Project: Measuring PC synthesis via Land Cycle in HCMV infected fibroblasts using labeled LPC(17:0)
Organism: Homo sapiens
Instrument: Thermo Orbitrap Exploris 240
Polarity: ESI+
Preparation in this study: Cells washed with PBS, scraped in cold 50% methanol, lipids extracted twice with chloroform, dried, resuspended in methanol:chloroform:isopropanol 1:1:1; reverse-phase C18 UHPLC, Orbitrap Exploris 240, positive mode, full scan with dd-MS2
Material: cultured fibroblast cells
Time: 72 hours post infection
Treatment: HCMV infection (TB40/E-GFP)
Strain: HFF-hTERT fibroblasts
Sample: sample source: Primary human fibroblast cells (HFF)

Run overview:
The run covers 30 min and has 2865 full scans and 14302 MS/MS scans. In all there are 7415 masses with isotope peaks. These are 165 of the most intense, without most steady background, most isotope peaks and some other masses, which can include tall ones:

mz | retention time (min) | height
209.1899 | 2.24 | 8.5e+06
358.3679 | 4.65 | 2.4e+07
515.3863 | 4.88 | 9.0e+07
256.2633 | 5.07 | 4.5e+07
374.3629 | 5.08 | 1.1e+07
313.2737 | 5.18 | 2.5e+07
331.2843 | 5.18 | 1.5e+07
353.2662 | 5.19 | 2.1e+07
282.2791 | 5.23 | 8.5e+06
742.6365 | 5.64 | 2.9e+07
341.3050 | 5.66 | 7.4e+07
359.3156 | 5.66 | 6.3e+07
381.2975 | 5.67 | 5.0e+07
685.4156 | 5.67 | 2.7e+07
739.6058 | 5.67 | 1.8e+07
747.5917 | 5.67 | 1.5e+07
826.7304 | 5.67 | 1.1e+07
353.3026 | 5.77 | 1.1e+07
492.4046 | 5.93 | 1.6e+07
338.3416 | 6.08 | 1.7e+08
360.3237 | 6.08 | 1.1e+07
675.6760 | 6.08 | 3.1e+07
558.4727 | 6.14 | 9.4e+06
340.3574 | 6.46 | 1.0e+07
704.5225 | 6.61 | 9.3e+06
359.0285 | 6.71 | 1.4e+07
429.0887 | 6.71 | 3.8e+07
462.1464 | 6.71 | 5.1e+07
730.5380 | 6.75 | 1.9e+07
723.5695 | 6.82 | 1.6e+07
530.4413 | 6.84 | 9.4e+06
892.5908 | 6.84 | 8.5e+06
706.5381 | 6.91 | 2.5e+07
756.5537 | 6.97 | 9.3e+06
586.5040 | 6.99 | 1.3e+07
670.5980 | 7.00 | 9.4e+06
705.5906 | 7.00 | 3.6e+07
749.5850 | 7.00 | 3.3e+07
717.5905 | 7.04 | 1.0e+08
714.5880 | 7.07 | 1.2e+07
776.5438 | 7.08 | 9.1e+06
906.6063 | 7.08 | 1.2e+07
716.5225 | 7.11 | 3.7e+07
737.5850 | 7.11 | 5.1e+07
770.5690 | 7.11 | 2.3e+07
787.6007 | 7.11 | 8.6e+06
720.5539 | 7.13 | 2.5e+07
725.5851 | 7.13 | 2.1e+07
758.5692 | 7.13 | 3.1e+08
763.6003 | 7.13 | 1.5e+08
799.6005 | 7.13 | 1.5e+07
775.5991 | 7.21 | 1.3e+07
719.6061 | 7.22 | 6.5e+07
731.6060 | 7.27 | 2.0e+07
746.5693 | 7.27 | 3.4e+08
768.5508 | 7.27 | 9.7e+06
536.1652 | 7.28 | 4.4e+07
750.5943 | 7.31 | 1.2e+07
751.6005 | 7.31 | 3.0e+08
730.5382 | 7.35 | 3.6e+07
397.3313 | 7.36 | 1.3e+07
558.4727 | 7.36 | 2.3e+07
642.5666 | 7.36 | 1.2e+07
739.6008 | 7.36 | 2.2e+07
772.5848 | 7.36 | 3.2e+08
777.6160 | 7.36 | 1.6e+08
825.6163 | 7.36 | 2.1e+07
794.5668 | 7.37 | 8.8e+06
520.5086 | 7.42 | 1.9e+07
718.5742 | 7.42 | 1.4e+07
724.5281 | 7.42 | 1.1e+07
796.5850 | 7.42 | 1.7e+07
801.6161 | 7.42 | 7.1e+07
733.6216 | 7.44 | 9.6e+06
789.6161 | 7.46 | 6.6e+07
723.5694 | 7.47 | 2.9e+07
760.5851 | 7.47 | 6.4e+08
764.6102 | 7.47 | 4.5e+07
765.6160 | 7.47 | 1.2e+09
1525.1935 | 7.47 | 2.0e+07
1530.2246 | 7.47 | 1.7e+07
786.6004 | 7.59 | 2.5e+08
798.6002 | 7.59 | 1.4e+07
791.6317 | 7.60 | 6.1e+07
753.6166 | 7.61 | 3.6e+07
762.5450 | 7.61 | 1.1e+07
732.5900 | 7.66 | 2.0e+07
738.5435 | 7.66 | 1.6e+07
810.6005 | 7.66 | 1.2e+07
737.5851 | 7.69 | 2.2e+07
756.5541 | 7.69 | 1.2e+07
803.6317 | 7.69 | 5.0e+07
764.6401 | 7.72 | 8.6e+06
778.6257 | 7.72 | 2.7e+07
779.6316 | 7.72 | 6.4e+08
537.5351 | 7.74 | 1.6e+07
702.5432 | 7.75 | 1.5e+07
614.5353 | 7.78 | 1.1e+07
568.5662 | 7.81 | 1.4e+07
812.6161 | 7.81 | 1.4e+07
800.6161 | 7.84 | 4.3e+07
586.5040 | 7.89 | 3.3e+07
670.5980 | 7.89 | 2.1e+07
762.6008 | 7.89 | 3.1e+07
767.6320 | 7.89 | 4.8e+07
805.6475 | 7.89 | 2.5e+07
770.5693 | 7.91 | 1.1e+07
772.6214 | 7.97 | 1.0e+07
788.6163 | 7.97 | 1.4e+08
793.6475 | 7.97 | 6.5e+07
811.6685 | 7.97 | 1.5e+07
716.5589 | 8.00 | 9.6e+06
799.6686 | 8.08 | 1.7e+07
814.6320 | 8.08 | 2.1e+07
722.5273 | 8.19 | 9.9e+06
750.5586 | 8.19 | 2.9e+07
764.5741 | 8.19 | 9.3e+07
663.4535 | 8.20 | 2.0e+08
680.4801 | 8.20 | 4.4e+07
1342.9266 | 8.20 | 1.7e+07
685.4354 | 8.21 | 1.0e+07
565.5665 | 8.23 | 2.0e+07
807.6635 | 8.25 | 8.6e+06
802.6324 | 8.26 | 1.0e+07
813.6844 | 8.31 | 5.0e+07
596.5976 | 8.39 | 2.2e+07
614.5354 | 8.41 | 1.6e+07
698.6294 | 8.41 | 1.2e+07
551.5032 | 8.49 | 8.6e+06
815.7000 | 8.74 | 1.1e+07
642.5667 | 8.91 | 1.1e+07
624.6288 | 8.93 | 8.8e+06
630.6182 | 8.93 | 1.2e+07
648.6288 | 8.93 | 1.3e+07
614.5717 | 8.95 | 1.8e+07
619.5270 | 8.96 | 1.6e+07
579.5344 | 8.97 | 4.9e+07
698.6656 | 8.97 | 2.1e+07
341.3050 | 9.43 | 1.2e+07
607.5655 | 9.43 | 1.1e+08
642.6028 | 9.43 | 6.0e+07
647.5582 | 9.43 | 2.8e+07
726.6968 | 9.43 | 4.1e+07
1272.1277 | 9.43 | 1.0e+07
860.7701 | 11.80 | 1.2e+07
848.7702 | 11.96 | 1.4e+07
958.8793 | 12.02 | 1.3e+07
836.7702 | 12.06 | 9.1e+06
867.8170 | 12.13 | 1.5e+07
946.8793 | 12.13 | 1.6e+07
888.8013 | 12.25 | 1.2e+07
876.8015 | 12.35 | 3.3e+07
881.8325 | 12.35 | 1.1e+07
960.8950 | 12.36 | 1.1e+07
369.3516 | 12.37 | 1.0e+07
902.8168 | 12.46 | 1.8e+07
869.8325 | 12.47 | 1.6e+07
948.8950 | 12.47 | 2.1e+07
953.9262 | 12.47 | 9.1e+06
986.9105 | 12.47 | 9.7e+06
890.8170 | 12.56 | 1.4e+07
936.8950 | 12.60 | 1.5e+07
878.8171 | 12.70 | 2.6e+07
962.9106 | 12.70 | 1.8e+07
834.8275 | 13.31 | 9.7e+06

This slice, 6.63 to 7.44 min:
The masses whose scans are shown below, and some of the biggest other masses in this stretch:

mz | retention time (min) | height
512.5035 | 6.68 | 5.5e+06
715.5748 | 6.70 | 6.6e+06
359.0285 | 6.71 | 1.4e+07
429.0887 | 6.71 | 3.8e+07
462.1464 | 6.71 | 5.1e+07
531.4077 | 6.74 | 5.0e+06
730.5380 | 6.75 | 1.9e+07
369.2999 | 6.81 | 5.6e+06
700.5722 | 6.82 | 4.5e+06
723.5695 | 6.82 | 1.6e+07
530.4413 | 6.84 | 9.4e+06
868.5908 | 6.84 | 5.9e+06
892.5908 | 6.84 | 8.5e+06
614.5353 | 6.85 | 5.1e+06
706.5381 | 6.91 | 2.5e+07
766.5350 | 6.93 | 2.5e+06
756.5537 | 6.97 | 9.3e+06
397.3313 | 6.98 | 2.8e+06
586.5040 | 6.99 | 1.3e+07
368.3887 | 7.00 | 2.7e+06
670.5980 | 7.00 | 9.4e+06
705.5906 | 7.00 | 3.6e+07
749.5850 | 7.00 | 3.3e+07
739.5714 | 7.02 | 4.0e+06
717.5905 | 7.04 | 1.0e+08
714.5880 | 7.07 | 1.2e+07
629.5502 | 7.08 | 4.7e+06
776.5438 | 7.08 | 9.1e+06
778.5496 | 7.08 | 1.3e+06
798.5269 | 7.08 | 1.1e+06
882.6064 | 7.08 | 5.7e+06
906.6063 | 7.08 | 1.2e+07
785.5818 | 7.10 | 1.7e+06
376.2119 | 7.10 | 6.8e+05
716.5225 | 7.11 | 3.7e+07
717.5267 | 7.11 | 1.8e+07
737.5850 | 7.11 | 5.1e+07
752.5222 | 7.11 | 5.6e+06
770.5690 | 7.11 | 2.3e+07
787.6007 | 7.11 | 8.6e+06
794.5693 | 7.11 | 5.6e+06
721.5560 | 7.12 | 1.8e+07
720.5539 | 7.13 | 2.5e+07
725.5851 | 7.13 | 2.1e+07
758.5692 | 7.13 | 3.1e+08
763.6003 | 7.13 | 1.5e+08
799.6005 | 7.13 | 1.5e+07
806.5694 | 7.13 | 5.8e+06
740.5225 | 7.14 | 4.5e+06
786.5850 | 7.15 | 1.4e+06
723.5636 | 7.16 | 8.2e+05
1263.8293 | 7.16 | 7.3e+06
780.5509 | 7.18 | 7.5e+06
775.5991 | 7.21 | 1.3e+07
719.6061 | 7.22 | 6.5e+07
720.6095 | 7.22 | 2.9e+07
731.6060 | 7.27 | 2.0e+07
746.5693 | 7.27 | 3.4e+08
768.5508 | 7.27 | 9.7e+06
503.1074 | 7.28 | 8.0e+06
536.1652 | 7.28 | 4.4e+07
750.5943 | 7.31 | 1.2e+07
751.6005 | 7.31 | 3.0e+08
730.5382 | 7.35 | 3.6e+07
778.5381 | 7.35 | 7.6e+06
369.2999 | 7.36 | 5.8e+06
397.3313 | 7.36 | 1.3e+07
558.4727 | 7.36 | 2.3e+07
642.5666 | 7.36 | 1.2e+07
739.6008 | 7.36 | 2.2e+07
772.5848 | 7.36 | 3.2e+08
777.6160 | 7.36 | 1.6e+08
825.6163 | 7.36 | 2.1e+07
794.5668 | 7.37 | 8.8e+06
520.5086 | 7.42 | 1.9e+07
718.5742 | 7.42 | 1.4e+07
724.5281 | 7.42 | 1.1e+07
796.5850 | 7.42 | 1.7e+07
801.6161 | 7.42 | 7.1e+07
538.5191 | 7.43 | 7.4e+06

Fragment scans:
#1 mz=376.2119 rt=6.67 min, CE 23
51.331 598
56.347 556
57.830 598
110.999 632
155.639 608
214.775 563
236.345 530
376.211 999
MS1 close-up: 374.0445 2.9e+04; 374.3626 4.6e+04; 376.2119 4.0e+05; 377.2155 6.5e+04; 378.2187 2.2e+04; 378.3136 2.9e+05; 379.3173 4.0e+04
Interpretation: Best ion formula, uncertain: C21H30NO5+. This ion alone may not settle the call. Some main peaks are unassigned, so the spectrum may be mixed.

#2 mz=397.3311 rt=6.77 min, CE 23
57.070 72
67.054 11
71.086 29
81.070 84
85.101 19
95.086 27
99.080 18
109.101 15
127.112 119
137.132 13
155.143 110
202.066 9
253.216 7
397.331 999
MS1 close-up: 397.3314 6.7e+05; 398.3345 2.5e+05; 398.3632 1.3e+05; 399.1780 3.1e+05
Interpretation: Composition C24H45O4+; not identified further. Likely class: Fatty Acyls. May be an in-source fragment.
Fragment ions: 57.070: C4H9+; 67.054: C5H7+; 71.086: C5H11+; 81.070: C6H9+; 85.101: C6H13+; 95.086: C7H11+; 99.080: C6H11O+; 109.101: C8H13+; 127.112: C8H15O+; 137.132: C10H17+; 155.143: C10H19O+; 253.216: C16H29O2+; 397.331: precursor

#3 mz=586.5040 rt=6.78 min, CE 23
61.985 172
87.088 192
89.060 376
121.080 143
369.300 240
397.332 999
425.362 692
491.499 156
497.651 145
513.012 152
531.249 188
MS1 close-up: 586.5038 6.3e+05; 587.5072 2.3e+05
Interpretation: C34H68NO6+; most likely C34H64O6 as [M+NH4]+. No structure assigned. Likely class: Glycerolipids.
Fragment ions: 369.300: C22H41O4+; 397.332: C24H45O4+; 425.362: C26H49O4+

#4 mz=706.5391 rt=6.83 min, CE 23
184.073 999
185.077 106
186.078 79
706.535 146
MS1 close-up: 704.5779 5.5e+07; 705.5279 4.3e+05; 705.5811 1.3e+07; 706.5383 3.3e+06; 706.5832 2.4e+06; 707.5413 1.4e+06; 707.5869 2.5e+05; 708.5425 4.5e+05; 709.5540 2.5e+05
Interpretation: C38H77NO8P+; most likely C38H76NO8P as [M+H]+. No structure assigned.
Fragment ions: 184.073: C5H15NO4P+; 706.535: precursor

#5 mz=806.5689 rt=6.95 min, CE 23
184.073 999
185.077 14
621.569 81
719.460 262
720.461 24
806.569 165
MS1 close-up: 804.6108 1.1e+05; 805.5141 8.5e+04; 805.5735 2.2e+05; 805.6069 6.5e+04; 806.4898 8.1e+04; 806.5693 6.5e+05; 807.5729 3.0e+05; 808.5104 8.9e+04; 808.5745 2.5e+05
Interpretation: Level 3: PC 38:6 | C46H80NO8P | [M+H]+. Only the total of carbons and double bonds is known.
Fragment ions: 184.073: C5H15NO4P+; 806.569: precursor

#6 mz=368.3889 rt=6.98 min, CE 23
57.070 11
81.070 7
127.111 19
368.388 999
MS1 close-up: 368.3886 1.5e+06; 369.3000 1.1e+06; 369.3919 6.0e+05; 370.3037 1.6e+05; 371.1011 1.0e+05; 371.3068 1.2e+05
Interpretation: Best ion formula, uncertain: C24H50NO+.
Fragment ions: 57.070: C4H9+; 81.070: C6H9+; 127.111: C8H15O+; 368.388: precursor

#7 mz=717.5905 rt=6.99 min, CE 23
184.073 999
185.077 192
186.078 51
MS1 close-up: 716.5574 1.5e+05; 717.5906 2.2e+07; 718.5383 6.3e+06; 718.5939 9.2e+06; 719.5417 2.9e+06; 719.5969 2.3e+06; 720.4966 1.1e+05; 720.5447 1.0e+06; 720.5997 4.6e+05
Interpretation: C40H82N2O6P+; most likely C40H81N2O6P as [M+H]+. No structure assigned. Likely class: Sphingolipids.
Fragment ions: 184.073: C5H15NO4P+

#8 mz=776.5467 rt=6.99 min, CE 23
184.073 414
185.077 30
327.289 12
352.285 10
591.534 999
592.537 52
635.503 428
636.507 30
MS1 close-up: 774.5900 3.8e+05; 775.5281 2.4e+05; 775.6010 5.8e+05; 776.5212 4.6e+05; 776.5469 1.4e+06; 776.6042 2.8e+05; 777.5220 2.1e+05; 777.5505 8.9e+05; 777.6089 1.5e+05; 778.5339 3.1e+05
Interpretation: C41H79NO10P+; most likely C41H78NO10P as [M+H]+. No structure assigned. Likely class: Glycerophospholipids.
Fragment ions: 184.073: C5H15NO4P+; 591.534: C38H71O4+; 635.503: C35H72O7P+

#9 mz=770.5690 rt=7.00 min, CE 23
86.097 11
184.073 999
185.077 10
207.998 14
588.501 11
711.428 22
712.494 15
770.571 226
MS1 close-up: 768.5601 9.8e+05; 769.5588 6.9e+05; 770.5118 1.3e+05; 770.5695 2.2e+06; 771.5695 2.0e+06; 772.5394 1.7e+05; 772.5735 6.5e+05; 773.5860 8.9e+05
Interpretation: Best ion formula, uncertain: C43H81NO8P+.
Fragment ions: 184.073: C5H15NO4P+; 770.571: precursor

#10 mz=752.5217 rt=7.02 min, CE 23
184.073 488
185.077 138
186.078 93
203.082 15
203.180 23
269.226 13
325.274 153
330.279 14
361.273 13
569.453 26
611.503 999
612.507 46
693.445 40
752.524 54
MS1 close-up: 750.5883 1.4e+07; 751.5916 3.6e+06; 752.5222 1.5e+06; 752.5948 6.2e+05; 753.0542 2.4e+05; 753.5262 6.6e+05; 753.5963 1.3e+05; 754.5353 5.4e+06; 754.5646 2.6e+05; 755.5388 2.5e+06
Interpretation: Best ion formula, uncertain: C42H75NO8P+.
Fragment ions: 184.073: C5H15NO4P+; 325.274: C20H37O3+; 611.503: C40H67O4+; 752.524: precursor

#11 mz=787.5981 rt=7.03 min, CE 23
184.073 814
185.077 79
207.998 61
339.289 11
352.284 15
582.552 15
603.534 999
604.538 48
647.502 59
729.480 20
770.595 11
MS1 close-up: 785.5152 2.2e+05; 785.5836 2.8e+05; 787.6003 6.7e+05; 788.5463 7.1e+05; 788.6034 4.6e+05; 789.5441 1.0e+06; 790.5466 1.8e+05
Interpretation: Best ion formula, uncertain: C43H84N2O8P+.
Fragment ions: 184.073: C5H15NO4P+; 603.534: C39H71O4+; 647.502: C36H72O7P+

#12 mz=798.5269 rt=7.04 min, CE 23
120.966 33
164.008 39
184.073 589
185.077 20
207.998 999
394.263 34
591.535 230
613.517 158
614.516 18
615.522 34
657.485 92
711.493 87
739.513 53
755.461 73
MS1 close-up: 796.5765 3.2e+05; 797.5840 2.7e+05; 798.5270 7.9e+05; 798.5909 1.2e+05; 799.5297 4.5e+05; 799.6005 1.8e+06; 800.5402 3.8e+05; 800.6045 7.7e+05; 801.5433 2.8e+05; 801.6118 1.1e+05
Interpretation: Comes out with scan 8, and the two masses fit one molecule, C41H78NO10P, as [M+H]+ there and [M+Na]+ here. The ion is then C41H78NNaO10P+.
Fragment ions: 207.998: C3H8NNaO6P+; 591.535: C38H71O4+; 613.517: C38H70NaO4+; 657.485: C37H70O7P+; 711.493: C38H73NaO8P+ (C3H5NO2 lost)

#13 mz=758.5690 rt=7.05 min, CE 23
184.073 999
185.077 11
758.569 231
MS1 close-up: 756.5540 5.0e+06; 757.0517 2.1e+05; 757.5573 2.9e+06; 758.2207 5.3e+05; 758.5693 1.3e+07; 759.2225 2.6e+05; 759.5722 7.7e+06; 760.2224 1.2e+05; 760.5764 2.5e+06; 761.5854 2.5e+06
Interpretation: Tentatively the lipid PC 34:2 (C42H80NO8P, [M+H]+).
Fragment ions: 184.073: C5H15NO4P+; 758.569: precursor

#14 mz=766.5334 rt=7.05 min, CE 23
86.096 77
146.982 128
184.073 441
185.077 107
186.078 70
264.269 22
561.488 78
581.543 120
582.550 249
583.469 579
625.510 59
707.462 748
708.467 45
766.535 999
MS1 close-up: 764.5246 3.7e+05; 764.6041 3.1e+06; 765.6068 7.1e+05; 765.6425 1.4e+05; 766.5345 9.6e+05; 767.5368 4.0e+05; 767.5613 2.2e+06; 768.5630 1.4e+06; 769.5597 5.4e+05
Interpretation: Composition C41H78NNaO8P+; not identified further. Likely class: Glycerophospholipids.
Fragment ions: 86.096: C5H12N+; 146.982: C2H5NaO4P+; 561.488: C36H65O4+; 707.462: C38H69NaO8P+ (C3H9N lost); 766.535: precursor

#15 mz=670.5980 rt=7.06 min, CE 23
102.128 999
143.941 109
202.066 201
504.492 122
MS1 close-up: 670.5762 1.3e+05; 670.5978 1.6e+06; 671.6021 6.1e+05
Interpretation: Best ion formula, uncertain: C40H80NO6+.
Fragment ions: 102.128: C6H16N+

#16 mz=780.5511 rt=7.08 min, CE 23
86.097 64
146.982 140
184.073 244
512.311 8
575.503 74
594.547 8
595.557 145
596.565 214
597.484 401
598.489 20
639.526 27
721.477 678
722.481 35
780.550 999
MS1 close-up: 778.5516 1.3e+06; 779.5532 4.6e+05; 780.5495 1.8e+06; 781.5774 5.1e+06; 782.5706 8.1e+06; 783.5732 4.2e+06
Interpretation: Comes out with scan 13, and the two masses fit one molecule, C42H80NO8P, as [M+H]+ there and [M+Na]+ here. That would make the ion C42H80NNaO8P+.
Fragment ions: 86.097: C5H12N+; 146.982: C2H5NaO4P+; 575.503: C37H67O4+; 721.477: C39H71NaO8P+ (C3H9N lost); 780.550: precursor

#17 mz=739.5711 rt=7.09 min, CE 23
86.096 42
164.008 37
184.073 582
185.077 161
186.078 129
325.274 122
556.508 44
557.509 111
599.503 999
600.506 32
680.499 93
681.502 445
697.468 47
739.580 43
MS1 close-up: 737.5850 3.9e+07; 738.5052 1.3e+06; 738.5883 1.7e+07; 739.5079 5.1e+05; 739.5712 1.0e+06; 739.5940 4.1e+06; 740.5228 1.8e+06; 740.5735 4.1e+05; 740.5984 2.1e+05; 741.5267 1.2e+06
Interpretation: Appears at about the same time as scan 7, and together they fit one molecule, C40H81N2O6P, as [M+H]+ there and [M+Na]+ here. The ion is then C40H81N2NaO6P+.

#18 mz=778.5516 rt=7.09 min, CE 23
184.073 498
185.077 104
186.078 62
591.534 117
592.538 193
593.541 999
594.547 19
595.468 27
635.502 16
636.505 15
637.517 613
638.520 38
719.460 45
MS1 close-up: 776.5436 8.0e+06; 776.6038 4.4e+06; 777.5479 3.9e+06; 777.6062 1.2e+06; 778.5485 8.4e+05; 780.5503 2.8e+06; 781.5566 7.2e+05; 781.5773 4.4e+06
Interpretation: Likely the lipid PS 35:1 (C41H78NO10P, [M+H]+). The selected precursor is its M+2 isotope peak.

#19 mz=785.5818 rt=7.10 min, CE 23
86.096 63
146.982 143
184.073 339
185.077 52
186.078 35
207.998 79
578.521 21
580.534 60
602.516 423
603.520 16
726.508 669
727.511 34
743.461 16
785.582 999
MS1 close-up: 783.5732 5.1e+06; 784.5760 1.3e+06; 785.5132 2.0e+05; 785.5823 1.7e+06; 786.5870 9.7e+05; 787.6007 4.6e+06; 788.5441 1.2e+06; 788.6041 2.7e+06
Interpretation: Losses from the precursor: C3H9N to 726.508. Formula: undetermined. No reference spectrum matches.

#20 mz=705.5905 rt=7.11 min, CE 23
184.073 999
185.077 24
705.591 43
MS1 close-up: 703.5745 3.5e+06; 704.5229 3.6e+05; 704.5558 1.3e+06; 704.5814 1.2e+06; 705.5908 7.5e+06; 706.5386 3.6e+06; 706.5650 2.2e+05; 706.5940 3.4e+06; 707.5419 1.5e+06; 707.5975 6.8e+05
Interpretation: Composition C39H82N2O6P+; not identified further. Likely class: Sphingolipids.
Fragment ions: 184.073: C5H15NO4P+; 705.591: precursor

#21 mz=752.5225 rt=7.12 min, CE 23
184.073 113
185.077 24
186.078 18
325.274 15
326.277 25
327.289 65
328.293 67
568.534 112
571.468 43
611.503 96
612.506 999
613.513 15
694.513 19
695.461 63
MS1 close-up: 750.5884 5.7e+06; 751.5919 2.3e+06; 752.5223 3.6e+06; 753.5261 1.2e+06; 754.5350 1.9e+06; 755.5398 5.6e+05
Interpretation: Best ion formula, uncertain: C40H76NNaO8P+. This ion alone may not settle the call.

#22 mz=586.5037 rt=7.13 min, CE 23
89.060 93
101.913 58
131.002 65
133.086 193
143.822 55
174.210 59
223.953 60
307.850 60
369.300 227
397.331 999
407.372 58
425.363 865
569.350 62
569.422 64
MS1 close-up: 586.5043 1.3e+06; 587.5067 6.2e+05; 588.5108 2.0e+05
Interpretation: Best ion formula, uncertain: C34H68NO6+.
Fragment ions: 369.300: C22H41O4+; 397.331: C24H45O4+; 425.363: C26H49O4+

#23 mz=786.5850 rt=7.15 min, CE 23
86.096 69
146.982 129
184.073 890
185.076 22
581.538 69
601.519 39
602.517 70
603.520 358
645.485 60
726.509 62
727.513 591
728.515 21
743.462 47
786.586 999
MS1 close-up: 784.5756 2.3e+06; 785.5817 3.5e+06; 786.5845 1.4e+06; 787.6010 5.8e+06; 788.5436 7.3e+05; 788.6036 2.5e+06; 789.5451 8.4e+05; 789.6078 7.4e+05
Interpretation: Losses from the precursor: C3H9N to 727.513. Formula: undetermined. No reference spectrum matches.

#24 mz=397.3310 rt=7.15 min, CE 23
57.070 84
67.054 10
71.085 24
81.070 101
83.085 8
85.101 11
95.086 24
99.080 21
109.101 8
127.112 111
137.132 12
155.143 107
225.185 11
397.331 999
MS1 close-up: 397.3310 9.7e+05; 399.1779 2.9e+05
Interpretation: This mass peaks at the same time as that of scan 3, which has this ion among its fragments, so it may be a piece broken off in the ion source. Going by this scan only: Composition C24H45O4+; not identified further. Likely class: Fatty Acyls.
Fragment ions: 57.070: C4H9+; 67.054: C5H7+; 71.085: C5H11+; 81.070: C6H9+; 83.085: C6H11+; 85.101: C6H13+; 95.086: C7H11+; 99.080: C6H11O+; 109.101: C8H13+; 127.112: C8H15O+; 137.132: C10H17+; 155.143: C10H19O+; 225.185: C14H25O2+; 397.331: precursor

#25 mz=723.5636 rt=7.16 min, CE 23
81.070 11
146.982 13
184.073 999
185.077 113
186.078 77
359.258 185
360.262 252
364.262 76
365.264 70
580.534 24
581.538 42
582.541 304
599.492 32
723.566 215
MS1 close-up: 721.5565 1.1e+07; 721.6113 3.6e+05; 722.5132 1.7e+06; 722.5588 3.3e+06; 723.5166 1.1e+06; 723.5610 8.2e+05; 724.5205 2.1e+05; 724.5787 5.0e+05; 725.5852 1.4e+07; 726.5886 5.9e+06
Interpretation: Composition C38H80N2O8P+; not identified further. This ion alone may not settle the call.
Fragment ions: 184.073: C5H15NO4P+; 359.258: C23H35O3+; 364.262: C18H39NO4P+; 723.566: precursor

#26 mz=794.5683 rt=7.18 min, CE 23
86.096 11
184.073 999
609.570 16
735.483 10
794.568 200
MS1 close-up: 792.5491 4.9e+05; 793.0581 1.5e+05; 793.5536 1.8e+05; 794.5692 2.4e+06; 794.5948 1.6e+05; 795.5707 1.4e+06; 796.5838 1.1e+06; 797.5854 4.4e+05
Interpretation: C45H81NO8P+; most likely C45H80NO8P as [M+H]+. No structure assigned. Likely class: Glycerophospholipids.
Fragment ions: 184.073: C5H15NO4P+; 794.568: precursor

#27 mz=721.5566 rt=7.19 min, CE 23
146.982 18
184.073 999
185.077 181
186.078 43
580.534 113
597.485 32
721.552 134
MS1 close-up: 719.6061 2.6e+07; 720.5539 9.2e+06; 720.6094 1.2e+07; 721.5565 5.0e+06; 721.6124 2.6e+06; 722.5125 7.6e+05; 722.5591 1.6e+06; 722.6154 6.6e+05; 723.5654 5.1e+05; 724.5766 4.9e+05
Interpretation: Composition C39H79NO8P+; not identified further. Likely class: Glycerophospholipids. The selected precursor is its M+1 isotope peak.

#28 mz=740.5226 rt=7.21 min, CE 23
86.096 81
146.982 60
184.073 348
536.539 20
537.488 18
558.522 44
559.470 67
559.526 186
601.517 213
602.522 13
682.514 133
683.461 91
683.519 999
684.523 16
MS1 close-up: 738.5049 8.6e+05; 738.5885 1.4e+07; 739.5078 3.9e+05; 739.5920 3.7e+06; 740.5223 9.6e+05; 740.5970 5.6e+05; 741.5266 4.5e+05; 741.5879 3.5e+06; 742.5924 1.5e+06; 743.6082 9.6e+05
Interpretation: Best ion formula, uncertain: C41H75NO8P+.

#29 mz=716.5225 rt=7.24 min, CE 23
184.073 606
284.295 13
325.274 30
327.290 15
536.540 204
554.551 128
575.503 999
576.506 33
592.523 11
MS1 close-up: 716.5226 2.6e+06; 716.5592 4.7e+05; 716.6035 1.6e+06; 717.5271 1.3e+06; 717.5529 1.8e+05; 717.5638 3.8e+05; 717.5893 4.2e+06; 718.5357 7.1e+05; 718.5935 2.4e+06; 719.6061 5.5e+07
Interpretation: Composition C39H75NO8P+; not identified further. Likely class: Glycerophospholipids.
Fragment ions: 184.073: C5H15NO4P+; 536.540: C35H70NO2+; 554.551: C35H72NO3+; 575.503: C37H67O4+

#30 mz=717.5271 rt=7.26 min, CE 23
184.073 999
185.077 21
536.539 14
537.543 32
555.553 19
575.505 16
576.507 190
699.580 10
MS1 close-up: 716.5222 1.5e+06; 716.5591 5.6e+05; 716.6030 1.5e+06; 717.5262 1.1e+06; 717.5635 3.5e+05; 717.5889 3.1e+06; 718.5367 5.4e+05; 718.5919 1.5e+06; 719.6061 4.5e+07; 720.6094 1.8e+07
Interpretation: Composition C39H75NO8P+; not identified further. Likely class: Glycerophospholipids. The selected precursor is its M+1 isotope peak. The spectrum may be mixed.

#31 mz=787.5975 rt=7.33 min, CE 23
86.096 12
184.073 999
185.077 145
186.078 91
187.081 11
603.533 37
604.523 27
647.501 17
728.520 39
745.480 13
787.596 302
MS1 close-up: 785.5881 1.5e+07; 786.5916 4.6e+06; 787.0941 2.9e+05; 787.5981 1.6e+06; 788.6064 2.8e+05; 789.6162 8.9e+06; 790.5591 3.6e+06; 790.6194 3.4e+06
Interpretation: Best ion formula, uncertain: C43H84N2O8P+. This ion alone may not settle the call.
Fragment ions: 184.073: C5H15NO4P+; 787.596: precursor

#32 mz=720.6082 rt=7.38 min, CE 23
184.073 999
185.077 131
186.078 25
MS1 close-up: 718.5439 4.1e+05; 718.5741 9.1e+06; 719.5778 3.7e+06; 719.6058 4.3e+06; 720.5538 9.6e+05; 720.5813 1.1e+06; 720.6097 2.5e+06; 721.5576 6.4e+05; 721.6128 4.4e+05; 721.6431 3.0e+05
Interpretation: Lipid SM 35:0;O2 (C40H83N2O6P, [M+H]+); chains and positions are not fixed. The selected precursor is its M+1 isotope peak.

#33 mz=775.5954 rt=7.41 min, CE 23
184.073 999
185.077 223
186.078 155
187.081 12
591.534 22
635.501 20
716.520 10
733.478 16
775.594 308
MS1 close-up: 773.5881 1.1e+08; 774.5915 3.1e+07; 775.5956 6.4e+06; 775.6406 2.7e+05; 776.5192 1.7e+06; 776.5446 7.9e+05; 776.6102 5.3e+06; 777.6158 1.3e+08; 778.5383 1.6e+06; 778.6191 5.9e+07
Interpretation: Tentatively the lipid PC 34:2 (C42H80NO8P, [M+NH4]+). This ion alone may not settle the call.
Fragment ions: 184.073: C5H15NO4P+; 775.594: precursor

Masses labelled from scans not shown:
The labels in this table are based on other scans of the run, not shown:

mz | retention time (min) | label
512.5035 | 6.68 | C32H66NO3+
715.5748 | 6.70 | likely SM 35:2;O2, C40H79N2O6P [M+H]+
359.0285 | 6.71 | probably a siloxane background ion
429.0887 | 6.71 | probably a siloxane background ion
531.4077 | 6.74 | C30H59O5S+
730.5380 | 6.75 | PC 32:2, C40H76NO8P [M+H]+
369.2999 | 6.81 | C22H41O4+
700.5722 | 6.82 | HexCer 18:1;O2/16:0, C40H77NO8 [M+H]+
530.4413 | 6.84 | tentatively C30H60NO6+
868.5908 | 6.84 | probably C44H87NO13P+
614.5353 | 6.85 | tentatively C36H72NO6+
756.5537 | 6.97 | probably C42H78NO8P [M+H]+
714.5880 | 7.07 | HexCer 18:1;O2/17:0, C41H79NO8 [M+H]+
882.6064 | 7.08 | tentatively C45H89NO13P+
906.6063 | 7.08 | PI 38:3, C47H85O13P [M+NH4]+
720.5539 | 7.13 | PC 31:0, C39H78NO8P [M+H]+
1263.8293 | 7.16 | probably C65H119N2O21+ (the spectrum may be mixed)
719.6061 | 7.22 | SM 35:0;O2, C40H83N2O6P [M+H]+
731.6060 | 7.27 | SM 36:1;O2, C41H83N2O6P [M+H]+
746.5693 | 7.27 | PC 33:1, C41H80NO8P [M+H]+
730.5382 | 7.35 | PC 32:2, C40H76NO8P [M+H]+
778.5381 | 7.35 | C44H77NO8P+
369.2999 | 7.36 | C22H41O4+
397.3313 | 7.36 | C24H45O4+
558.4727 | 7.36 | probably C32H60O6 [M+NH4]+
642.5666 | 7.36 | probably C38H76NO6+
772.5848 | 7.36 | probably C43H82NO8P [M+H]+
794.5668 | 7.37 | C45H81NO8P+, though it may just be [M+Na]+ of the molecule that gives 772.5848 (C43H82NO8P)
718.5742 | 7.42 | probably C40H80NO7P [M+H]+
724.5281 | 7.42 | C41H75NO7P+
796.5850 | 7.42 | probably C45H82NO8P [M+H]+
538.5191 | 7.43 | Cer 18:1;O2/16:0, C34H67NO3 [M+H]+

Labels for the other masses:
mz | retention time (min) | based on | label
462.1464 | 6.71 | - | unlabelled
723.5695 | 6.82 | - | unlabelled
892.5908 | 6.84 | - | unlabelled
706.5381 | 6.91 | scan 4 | probably C38H76NO8P [M+H]+
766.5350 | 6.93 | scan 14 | C41H78NNaO8P+
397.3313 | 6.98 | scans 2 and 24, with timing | C24H45O4+, probably an in-source fragment of the molecule that gives 586.5040 (C34H64O6)
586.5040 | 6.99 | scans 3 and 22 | probably C34H64O6 [M+NH4]+
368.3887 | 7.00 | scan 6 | tentatively C24H50NO+
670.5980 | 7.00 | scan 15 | tentatively C40H80NO6+
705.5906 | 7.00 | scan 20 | C39H82N2O6P+
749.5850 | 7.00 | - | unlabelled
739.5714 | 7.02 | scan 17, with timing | probably [M+Na]+ of the molecule that gives 717.5905 (C40H81N2O6P)
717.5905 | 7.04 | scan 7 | probably C40H81N2O6P [M+H]+
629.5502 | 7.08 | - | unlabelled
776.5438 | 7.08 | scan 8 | probably C41H78NO10P [M+H]+
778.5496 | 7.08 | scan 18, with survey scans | probably an isotope peak of 776.5438
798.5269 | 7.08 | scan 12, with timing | probably [M+Na]+ of the molecule that gives 776.5438 (C41H78NO10P)
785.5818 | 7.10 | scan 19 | unlabelled
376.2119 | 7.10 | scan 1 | tentatively C21H30NO5+ (the spectrum may be mixed)
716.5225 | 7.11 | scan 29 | C39H75NO8P+
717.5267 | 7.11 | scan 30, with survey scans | probably an isotope peak of 716.5225
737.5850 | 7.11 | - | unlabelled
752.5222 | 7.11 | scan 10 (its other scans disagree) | tentatively C42H75NO8P+
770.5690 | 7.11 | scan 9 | tentatively C43H81NO8P+
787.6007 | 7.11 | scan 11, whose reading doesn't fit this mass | unlabelled
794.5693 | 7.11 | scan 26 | probably C45H80NO8P [M+H]+
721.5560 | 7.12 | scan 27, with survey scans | probably an isotope peak of 720.5539
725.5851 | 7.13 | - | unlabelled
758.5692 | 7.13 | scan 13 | tentatively PC 34:2, C42H80NO8P [M+H]+
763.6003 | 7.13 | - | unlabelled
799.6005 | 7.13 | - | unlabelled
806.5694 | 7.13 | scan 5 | PC 38:6, C46H80NO8P [M+H]+
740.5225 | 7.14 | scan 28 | tentatively C41H75NO8P+
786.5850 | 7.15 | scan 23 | unlabelled
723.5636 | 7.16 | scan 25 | probably C38H80N2O8P+
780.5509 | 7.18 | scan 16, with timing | probably [M+Na]+ of the molecule that gives 758.5692 (tentatively PC 34:2)
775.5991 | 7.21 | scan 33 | tentatively PC 34:2, C42H80NO8P [M+NH4]+
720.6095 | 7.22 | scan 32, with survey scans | probably an isotope peak of 719.6061
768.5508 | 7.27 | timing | probably [M+Na]+ of the molecule that gives 746.5693 (PC 33:1)
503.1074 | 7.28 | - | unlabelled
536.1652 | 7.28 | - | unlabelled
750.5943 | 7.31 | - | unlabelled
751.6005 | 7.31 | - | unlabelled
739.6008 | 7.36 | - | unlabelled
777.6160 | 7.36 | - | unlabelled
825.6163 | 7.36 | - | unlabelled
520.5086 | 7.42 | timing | probably [M+H-H2O]+ of the molecule that gives 538.5191 (Cer 18:1;O2/16:0)
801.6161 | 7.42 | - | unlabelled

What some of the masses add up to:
- At 6.99 min, 2 masses probably come from one molecule, C34H64O6: 586.5040 [M+NH4]+ and 397.3313 fragment.
- At 7.04 min, 2 masses probably come from one molecule, C40H81N2O6P: 717.5905 [M+H]+ and 739.5714 [M+Na]+.
- At 7.08 min, 2 masses probably come from one molecule, C41H78NO10P: 776.5438 [M+H]+ and 798.5269 [M+Na]+.
- At 7.13 min, 2 masses probably come from one molecule, tentatively PC 34:2 (C42H80NO8P): 758.5692 [M+H]+ and 780.5509 [M+Na]+.
- At 7.27 min, 2 masses probably come from one molecule, PC 33:1 (C41H80NO8P): 746.5693 [M+H]+ and 768.5508 [M+Na]+.
- At 7.43 min, 2 masses probably come from one molecule, Cer 18:1;O2/16:0 (C34H67NO3): 538.5191 [M+H]+ and 520.5086 [M+H-H2O]+.